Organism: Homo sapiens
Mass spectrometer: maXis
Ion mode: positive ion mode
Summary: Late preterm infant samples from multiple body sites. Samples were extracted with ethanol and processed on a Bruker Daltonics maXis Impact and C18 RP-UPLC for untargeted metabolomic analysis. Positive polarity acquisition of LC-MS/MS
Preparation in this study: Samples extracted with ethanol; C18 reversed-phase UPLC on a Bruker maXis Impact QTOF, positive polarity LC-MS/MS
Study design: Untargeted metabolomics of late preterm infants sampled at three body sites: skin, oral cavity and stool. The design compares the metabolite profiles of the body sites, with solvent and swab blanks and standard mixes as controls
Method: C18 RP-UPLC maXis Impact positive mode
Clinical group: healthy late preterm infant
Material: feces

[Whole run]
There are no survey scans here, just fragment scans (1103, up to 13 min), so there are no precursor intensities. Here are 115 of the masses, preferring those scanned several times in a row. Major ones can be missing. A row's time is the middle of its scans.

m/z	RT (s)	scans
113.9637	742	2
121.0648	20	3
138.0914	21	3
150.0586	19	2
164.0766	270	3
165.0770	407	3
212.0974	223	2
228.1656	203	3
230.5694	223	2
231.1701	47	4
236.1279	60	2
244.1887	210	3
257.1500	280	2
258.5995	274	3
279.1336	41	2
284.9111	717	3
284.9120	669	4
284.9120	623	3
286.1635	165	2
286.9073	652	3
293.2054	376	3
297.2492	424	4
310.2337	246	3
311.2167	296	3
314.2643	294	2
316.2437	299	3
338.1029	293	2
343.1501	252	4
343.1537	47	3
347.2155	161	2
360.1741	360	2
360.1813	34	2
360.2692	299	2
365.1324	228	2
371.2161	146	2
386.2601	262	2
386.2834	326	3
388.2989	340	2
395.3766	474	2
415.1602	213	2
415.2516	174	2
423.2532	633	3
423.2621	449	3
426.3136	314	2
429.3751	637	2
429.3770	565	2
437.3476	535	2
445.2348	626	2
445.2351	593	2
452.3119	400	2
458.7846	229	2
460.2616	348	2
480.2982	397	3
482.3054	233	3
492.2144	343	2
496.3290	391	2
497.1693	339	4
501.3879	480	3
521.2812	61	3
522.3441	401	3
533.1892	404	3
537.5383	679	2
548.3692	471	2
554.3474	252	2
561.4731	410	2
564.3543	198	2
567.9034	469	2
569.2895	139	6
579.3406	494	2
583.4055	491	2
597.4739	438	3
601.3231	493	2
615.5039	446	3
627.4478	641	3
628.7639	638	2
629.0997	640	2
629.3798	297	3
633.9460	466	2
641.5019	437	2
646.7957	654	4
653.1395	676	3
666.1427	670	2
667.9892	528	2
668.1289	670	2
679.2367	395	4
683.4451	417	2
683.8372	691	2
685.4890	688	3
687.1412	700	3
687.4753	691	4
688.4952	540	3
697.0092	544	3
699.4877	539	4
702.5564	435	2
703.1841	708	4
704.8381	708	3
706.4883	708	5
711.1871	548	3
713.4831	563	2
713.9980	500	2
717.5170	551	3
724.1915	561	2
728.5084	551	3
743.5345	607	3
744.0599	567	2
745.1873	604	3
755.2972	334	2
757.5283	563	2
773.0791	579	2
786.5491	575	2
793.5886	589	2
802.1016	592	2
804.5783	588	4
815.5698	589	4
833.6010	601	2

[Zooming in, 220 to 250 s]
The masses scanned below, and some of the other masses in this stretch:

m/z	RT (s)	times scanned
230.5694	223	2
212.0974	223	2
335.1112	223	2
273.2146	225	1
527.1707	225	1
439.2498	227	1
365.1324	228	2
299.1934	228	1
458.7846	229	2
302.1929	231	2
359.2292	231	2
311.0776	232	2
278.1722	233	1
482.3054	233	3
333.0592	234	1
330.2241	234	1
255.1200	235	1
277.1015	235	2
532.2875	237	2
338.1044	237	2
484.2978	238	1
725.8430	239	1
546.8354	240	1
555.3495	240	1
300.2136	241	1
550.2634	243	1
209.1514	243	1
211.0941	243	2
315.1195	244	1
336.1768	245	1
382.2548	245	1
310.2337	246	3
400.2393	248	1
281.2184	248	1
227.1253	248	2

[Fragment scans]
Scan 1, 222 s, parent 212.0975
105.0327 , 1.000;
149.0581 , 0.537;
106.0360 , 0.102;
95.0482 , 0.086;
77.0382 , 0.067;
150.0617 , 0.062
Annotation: [M+H]+ of C11H14O4; best candidate, uncertain: 2-(2-Hydroxyethoxy)ethyl benzoate, O=C(OCCOCCO)c1ccccc1. Class: Benzene and substituted derivatives. What was isolated is the M+1 isotope of that ion.

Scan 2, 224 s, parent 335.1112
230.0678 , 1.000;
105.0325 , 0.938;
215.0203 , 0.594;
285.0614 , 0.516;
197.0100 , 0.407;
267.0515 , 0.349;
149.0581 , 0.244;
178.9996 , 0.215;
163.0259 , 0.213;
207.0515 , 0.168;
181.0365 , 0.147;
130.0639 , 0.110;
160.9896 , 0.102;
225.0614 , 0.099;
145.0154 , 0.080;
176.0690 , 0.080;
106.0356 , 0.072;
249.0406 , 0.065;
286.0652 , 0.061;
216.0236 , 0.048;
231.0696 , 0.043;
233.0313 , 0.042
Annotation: Likely metal adduct ion.

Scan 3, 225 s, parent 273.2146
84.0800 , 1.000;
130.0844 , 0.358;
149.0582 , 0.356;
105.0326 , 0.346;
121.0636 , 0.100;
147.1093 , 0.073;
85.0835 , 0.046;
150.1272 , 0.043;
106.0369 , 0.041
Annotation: [M+H]+ of C14H28N2O3; a weak lead is Lys-C8:0, CCCCCCCC(=O)NC(CCCCN)C(=O)O or something close to it.
Ranked candidates for C14H28N2O3 [M+H]+: 0.14 Lys-C8:0, CCCCCCCC(=O)NC(CCCCN)C(=O)O; 0.07 N(6)-(Octanoyl)lysine, CCCCCCCC(=O)NCCCCC(N)C(=O)O; 0.79 something else
Peak assignments: 84.0800 = C5H10N+; 105.0326 = C7H5O+; 121.0636 = C8H9O+; 130.0844 = C6H12NO2+; 149.0582 = C9H9O2+; 150.1272 = C10H16N+

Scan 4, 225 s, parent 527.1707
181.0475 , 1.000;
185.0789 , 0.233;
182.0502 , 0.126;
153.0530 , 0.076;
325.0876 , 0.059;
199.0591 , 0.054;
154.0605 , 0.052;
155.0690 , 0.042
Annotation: [M+H]+ of C24H30O13; a weak lead is COc1cc(C(=O)OCC2OC(Oc3cc(OC)c(OC)c(OC)c3)C(O)C(O)C2O)cc(OC)c1O or something close to it. Class: Tannins.
Ranked candidates for C24H30O13 [M+H]+: 0.12 COc1cc(C(=O)OCC2OC(Oc3cc(OC)c(OC)c(OC)c3)C(O)C(O)C2O)cc(OC)c1O; 0.04 COc1cc(OC)c(OC2OC(COC(=O)c3cc(OC)c(O)c(OC)c3)C(O)C(O)C2O)c(OC)c1 (in silico); 0.84 something else
Peak assignments: 153.0530 = C8H9O3+; 155.0690 = C8H11O3+; 181.0475 = C9H9O4+; 185.0789 = C9H13O4+; 199.0591 = C9H11O5+; 325.0876 = C15H17O8+

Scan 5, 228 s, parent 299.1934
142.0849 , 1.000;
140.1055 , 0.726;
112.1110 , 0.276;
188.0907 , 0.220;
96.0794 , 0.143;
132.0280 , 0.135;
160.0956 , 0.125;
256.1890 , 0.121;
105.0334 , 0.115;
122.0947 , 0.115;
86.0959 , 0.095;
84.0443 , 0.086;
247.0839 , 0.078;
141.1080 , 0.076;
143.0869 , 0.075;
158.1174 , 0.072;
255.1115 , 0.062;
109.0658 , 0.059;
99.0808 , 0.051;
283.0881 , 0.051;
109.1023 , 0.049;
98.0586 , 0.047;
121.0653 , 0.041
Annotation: Best ion formula, uncertain: C15H27N2O4+.
Peak assignments: 84.0443 = C4H6NO+; 86.0959 = C5H12N+; 96.0794 = C6H10N+; 98.0586 = C5H8NO+; 99.0808 = C6H11O+; 105.0334 = C7H5O+; 109.0658 = C7H9O+; 109.1023 = C8H13+; 112.1110 = C7H14N+; 121.0653 = C8H9O+; 122.0947 = C8H12N+; 132.0280 = C4H6NO4+; 140.1055 = C8H14NO+; 142.0849 = C7H12NO2+; 158.1174 = C8H16NO2+; 160.0956 = C7H14NO3+; 188.0907 = C8H14NO4+; 256.1890 = C14H26NO3+

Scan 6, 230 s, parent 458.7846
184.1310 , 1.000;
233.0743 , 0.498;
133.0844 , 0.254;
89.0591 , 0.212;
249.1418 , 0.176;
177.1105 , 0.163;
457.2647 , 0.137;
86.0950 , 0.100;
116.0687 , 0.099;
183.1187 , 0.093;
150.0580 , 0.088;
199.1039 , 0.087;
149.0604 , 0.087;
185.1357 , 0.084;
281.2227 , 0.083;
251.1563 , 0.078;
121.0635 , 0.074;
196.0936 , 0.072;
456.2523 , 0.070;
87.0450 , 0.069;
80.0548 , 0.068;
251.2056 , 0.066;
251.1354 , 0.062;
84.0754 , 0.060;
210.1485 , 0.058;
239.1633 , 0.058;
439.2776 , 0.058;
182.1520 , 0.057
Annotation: Fragments with one fitting formula: 116.0687 C5H10NO2+, 89.0591 C4H9O2+, 87.0450 C4H7O2+, 86.0950 C5H12N+.

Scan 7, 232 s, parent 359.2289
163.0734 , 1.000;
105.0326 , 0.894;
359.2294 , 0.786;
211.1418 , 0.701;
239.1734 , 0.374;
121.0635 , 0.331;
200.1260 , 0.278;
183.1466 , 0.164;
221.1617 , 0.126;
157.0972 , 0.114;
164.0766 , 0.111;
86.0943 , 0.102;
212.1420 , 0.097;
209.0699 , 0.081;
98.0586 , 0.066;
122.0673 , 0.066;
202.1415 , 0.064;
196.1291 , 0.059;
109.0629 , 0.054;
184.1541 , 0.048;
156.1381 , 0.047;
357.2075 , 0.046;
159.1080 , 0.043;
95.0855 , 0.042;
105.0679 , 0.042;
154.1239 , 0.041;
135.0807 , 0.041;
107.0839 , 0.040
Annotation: Best ion formula, uncertain: C21H31N2O3+. This scan alone may not settle the call.
Peak assignments: 86.0943 = C5H12N+; 95.0855 = C7H11+; 98.0586 = C5H8NO+; 105.0326 = C7H5O+; 105.0679 = C8H9+; 107.0839 = C8H11+; 109.0629 = C7H9O+; 121.0635 = C8H9O+; 135.0807 = C9H11O+; 154.1239 = C9H16NO+; 156.1381 = C9H18NO+; 157.0972 = C7H13N2O2+; 163.0734 = C10H11O2+; 183.1466 = C10H19N2O+; 200.1260 = C10H18NO3+; 202.1415 = C10H20NO3+; 211.1418 = C11H19N2O2+; 212.1420 = C15H18N+; 221.1617 = C13H21N2O+; 239.1734 = C13H23N2O2+; 359.2294 = precursor

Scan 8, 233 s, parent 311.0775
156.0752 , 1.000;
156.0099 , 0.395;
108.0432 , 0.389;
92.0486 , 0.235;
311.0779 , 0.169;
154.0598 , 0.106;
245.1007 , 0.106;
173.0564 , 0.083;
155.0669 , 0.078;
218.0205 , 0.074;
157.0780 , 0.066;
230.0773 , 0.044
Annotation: Likely Sulfadimethoxine, COc1cc(NS(=O)(=O)c2ccc(N)cc2)nc(OC)n1 (C12H14N4O4S, [M+H]+). Class: Benzene and substituted derivatives.
Ranked candidates for C12H14N4O4S [M+H]+: 0.79 Sulfadimethoxine, COc1cc(NS(=O)(=O)c2ccc(N)cc2)nc(OC)n1; 0.09 sulphamoprine, COc1cc(OC)nc(NS(=O)(=O)c2ccc(N)cc2)n1; 0.05 Sulfadoxine, COc1ncnc(NS(=O)(=O)c2ccc(N)cc2)c1OC; 0.07 something else
Peak assignments: 92.0486 = C6H6N+ (*c1ccc(N)cc1); 108.0432 = C6H6NO+; 154.0598 = C6H8N3O2+ (*Nc1cc(OC)nc(OC)n1); 156.0099 = C6H6NO2S+ (*S(=O)(=O)c1ccc(N)cc1); 156.0752 = C6H10N3O2+ (*Nc1cc(OC)nc(OC)n1); 173.0564 = C6H9N2O4+; 245.1007 = C12H13N4O2+; 311.0779 = precursor

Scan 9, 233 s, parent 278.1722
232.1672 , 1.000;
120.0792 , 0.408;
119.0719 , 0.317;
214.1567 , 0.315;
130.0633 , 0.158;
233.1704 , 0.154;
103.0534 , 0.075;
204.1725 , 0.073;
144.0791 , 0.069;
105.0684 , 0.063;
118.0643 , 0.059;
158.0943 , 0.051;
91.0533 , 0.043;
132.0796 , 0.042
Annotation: C16H24NO3+; most likely C16H23NO3 as [M+H]+. No structure assigned. Class: Carboxylic acids and derivatives.
Ranked candidates for C16H23NO3 [M+H]+: 0.18 CCCCCC(=O)CNC(Cc1ccccc1)C(=O)O (in silico); 0.82 something else
Peak assignments: 91.0533 = C7H7+; 103.0534 = C8H7+; 105.0684 = C8H9+; 118.0643 = C8H8N+; 120.0792 = C8H10N+; 130.0633 = C9H8N+; 132.0796 = C9H10N+; 144.0791 = C10H10N+; 158.0943 = C11H12N+; 204.1725 = C14H22N+; 214.1567 = C15H20N+; 232.1672 = C15H22NO+

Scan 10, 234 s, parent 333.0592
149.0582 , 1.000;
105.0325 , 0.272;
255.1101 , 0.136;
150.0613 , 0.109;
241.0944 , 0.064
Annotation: Comes out with scan 8, and the two masses fit one molecule, C12H14N4O4S, as [M+H]+ there and [M+Na]+ here. Likely Sulfadimethoxine, COc1cc(NS(=O)(=O)c2ccc(N)cc2)nc(OC)n1 (C12H14N4O4S, [M+Na]+). Class: Benzene and substituted derivatives. This ion alone may not settle the call.

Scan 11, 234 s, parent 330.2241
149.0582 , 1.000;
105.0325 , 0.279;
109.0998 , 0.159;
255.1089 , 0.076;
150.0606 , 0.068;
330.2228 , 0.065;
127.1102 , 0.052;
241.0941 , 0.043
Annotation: Best ion formula, uncertain: C17H32NO5+. This scan alone may not settle the call.
Peak assignments: 105.0325 = C7H5O+; 109.0998 = C8H13+; 127.1102 = C8H15O+; 149.0582 = C9H9O2+; 330.2228 = precursor

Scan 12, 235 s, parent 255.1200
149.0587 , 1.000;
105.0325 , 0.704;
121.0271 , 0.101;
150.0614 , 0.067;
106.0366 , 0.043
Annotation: Likely 2-[2-(2-hydroxyethoxy)ethoxy]ethyl benzoate, O=C(OCCOCCOCCO)c1ccccc1 (C13H18O5, [M+H]+). Class: Benzene and substituted derivatives.
Ranked candidates for C13H18O5 [M+H]+: 0.78 2-[2-(2-hydroxyethoxy)ethoxy]ethyl benzoate, O=C(OCCOCCOCCO)c1ccccc1; 0.22 something else
Peak assignments: 105.0325 = C7H5O+ benzoyl; 121.0271 = C7H5O2+ (*OC(=O)c1ccccc1); 149.0587 = C9H9O2+ (*CCOC(=O)c1ccccc1)

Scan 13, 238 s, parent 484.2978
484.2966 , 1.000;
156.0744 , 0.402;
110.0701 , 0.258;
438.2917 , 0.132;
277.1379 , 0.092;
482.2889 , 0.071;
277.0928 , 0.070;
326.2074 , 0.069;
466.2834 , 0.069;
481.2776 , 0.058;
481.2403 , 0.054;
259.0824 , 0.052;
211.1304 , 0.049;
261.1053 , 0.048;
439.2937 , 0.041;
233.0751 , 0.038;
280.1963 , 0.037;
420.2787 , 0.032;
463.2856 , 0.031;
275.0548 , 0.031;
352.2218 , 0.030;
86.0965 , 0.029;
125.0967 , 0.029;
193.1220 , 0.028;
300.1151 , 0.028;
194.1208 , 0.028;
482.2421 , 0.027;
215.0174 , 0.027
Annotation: Ranked ion formulas (unconfirmed): C24H42N3O7+, score 0.21. Neutral losses: H2O to 466.2834, CH2O2 to 438.2917. Fragments with one fitting formula: 86.0965 C5H12N+.

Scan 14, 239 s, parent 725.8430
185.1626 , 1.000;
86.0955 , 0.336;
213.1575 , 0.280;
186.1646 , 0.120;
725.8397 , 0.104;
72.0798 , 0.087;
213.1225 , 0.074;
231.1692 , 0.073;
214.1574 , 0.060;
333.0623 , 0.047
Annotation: Fragments with one fitting formula: 86.0955 C5H12N+, 72.0798 C4H10N+.

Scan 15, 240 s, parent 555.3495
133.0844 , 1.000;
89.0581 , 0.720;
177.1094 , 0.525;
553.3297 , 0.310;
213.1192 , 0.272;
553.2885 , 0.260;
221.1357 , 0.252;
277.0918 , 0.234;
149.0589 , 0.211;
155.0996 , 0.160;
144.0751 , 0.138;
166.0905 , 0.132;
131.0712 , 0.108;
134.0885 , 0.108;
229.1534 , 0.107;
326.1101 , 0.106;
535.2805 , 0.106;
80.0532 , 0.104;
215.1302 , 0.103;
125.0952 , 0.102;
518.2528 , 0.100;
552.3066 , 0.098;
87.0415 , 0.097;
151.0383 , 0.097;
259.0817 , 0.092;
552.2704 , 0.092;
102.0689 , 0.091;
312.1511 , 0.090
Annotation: Fragments with one fitting formula: 89.0581 C4H9O2+.

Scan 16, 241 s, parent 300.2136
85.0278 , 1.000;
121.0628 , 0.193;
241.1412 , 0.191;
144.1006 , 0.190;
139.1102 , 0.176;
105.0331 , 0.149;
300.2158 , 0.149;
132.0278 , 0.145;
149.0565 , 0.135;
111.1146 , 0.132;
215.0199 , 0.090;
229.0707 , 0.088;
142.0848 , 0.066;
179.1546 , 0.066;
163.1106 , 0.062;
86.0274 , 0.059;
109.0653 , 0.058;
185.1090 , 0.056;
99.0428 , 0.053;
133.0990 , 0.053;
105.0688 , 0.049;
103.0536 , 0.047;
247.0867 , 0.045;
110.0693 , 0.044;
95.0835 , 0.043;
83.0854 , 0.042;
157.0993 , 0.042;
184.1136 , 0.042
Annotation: Best ion formula, uncertain: C16H30NO4+. This scan alone may not settle the call.
Peak assignments: 83.0854 = C6H11+; 85.0278 = C4H5O2+; 95.0835 = C7H11+; 99.0428 = C5H7O2+; 103.0536 = C8H7+; 105.0331 = C7H5O+; 105.0688 = C8H9+; 109.0653 = C7H9O+; 111.1146 = C8H15+; 121.0628 = C8H9O+; 132.0278 = C4H6NO4+; 133.0990 = C10H13+; 139.1102 = C9H15O+; 142.0848 = C7H12NO2+; 144.1006 = C7H14NO2+; 157.0993 = C12H13+; 163.1106 = C11H15O+; 184.1136 = C13H14N+; 241.1412 = C13H21O4+; 300.2158 = precursor

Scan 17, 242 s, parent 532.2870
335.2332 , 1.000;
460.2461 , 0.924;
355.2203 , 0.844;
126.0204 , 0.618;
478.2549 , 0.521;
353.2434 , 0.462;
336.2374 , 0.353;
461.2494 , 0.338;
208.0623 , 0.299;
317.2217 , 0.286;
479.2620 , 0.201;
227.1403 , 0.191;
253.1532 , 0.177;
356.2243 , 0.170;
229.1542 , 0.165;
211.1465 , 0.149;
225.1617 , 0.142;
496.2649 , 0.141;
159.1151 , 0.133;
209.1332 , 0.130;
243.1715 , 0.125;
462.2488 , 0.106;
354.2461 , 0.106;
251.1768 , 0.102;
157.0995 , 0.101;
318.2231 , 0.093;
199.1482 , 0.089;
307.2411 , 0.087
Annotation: C26H46NO8S+; most likely C26H45NO8S as [M+H]+. No structure assigned. Class: Steroids and steroid derivatives. This scan alone may not settle the call.
Ranked candidates for C26H45NO8S [M+H]+: 0.04 CC(CCC(=O)NCCS(=O)(=O)O)C1CCC2C3C(O)CC4C(O)C(O)CCC4(C)C3CC(O)C12C; 0.03 CC(CCC(=O)NCCS(=O)(=O)O)C1CCC2C3C(O)C(O)C4CC(O)CCC4(C)C3CC(O)C12C (in silico); 0.03 CC(CCC(=O)NCCS(=O)(=O)O)C1CCC2(O)C3C(O)CC4CC(O)CC(O)C4(C)C3CCC12C; 0.90 something else
Peak assignments: 126.0204 = C2H8NO3S+; 157.0995 = C12H13+; 159.1151 = C12H15+; 199.1482 = C15H19+; 208.0623 = C7H14NO4S+; 211.1465 = C16H19+; 225.1617 = C17H21+; 227.1403 = C16H19O+; 243.1715 = C17H23O+; 251.1768 = C19H23+; 317.2217 = C24H29+; 335.2332 = C24H31O+; 353.2434 = C24H33O2+; 460.2461 = C26H38NO4S+; 479.2620 = C23H43O8S+

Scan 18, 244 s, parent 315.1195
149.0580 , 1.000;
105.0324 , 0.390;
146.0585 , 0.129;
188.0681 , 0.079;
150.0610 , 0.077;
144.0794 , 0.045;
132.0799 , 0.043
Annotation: Likely Diethylene glycol dibenzoate, O=C(OCCOCCOC(=O)c1ccccc1)c1ccccc1 (C18H18O5, [M+H]+). This scan alone may not settle the call.
Ranked candidates for C18H18O5 [M+H]+: 0.81 Diethylene glycol dibenzoate, O=C(OCCOCCOC(=O)c1ccccc1)c1ccccc1; 0.19 something else
Peak assignments: 105.0324 = C7H5O+ benzoyl; 149.0580 = C9H9O2+ (*CCOC(=O)c1ccccc1)

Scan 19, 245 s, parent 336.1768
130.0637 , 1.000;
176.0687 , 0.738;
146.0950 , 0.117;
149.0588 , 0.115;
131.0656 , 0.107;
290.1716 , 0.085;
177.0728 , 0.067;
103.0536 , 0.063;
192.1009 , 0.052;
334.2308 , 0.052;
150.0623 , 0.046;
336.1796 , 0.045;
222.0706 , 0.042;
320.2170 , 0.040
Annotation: C18H26NO5+; most likely C18H25NO5 as [M+H]+. No structure assigned. Class: Carboxylic acids and derivatives.
Ranked candidates for C18H25NO5 [M+H]+: 0.13 CCCCCC(=O)CC(NC(Cc1ccccc1)C(=O)O)C(=O)O (in silico); 0.87 something else
Peak assignments: 103.0536 = C8H7+; 130.0637 = C9H8N+; 146.0950 = C10H12N+; 149.0588 = C9H9O2+; 176.0687 = C10H10NO2+; 192.1009 = C11H14NO2+; 290.1716 = C17H24NO3+; 336.1796 = precursor

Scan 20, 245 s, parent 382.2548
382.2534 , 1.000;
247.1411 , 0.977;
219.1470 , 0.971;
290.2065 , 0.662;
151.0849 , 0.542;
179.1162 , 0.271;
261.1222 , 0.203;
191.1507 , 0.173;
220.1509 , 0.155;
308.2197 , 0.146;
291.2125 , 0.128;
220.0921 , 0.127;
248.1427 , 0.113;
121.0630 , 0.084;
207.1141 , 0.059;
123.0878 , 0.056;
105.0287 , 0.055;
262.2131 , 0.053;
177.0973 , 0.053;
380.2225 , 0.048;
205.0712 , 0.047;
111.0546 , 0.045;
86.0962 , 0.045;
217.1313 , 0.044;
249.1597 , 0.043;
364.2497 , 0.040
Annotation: C21H36NO5+; most likely C21H35NO5 as [M+H]+. No structure assigned. This scan alone may not settle the call.
Peak assignments: 86.0962 = C5H12N+; 121.0630 = C8H9O+; 207.1141 = C16H15+; 308.2197 = C18H30NO3+; 364.2497 = C21H34NO4+; 382.2534 = precursor

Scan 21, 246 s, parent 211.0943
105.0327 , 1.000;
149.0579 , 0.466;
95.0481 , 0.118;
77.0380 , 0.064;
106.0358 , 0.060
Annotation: Likely 2-(2-Hydroxyethoxy)ethyl benzoate, O=C(OCCOCCO)c1ccccc1 (C11H14O4, [M+H]+). Class: Benzene and substituted derivatives.
Ranked candidates for C11H14O4 [M+H]+: 0.75 2-(2-Hydroxyethoxy)ethyl benzoate, O=C(OCCOCCO)c1ccccc1; 0.25 something else
Peak assignments: 77.0380 = C6H5+ phenyl; 95.0481 = C6H7O+; 105.0327 = C7H5O+ benzoyl; 149.0579 = C9H9O2+ (*CCOC(=O)c1ccccc1)

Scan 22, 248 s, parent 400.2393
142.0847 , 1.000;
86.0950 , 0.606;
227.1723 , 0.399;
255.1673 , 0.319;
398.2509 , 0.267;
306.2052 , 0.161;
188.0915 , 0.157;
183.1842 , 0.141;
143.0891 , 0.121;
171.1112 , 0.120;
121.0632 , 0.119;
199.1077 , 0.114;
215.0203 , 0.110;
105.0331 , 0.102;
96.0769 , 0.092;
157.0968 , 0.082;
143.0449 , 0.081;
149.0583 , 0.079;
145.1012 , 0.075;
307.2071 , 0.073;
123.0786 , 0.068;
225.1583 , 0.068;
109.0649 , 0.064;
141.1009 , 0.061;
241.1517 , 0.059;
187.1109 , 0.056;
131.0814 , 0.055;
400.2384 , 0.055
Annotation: Fragments with one fitting formula: 145.1012 C11H13+, 86.0950 C5H12N+.

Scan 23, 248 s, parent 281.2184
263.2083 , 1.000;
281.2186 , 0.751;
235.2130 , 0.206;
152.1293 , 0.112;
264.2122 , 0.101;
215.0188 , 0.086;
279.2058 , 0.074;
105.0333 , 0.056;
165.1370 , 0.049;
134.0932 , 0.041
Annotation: C16H29N2O2+; most likely C16H28N2O2 as [M+H]+. No structure assigned.
Peak assignments: 105.0333 = C7H5O+; 165.1370 = C10H17N2+; 263.2083 = C16H27N2O+; 281.2186 = precursor

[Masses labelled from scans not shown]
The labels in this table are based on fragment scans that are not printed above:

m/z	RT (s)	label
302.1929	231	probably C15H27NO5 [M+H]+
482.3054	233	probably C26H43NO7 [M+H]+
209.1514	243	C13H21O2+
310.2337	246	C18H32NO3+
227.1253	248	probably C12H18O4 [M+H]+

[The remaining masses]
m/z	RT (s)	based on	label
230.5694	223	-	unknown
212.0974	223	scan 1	perhaps an isotope peak of C11H15O4+
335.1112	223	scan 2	probably a metal adduct ion
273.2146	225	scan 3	tentatively Lys-C8:0 or an isomer, C14H28N2O3 [M+H]+
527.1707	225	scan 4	tentatively COc1cc(C(=O)OCC2OC(Oc3cc(OC)c(OC)c(OC)c3)C(O)C(O)C2O)cc(OC)c1O or an isomer, C24H30O13 [M+H]+
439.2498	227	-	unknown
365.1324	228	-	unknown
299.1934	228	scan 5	tentatively C15H27N2O4+
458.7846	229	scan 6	unknown
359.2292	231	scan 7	tentatively C21H31N2O3+
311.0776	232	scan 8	likely Sulfadimethoxine, C12H14N4O4S [M+H]+, often an added standard
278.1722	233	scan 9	probably C16H23NO3 [M+H]+
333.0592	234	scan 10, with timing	probably [M+Na]+ of the molecule that gives 311.0776 (likely Sulfadimethoxine), often an added standard
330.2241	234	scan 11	tentatively C17H32NO5+
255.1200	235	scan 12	likely 2-[2-(2-hydroxyethoxy)ethoxy]ethyl benzoate, C13H18O5 [M+H]+, usually a lab contaminant
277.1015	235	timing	probably [M+Na]+ of the molecule that gives 255.1200 (likely 2-[2-(2-hydroxyethoxy)ethoxy]ethyl benzoate), usually a lab contaminant
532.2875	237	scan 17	probably C26H45NO8S [M+H]+
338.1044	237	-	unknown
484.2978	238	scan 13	unknown
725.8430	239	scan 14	unknown
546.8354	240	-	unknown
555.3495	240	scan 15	unknown
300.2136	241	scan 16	tentatively C16H30NO4+
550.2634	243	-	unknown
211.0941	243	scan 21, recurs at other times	likely 2-(2-Hydroxyethoxy)ethyl benzoate, C11H14O4 [M+H]+, usually a lab contaminant (perhaps background, or a peak's tail)
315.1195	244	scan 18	likely Diethylene glycol dibenzoate, C18H18O5 [M+H]+, usually a lab contaminant
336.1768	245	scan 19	probably C18H25NO5 [M+H]+
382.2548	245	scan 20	probably C21H35NO5 [M+H]+
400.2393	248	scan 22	unknown
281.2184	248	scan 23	probably C16H28N2O2 [M+H]+

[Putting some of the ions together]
- At 232 s, 2 masses probably come from one molecule, likely Sulfadimethoxine (C12H14N4O4S), often an added standard: 311.0776 [M+H]+ and 333.0592 [M+Na]+.
- At 235 s, 2 masses probably come from one molecule, likely 2-[2-(2-hydroxyethoxy)ethoxy]ethyl benzoate (C13H18O5), usually a lab contaminant: 255.1200 [M+H]+ and 277.1015 [M+Na]+.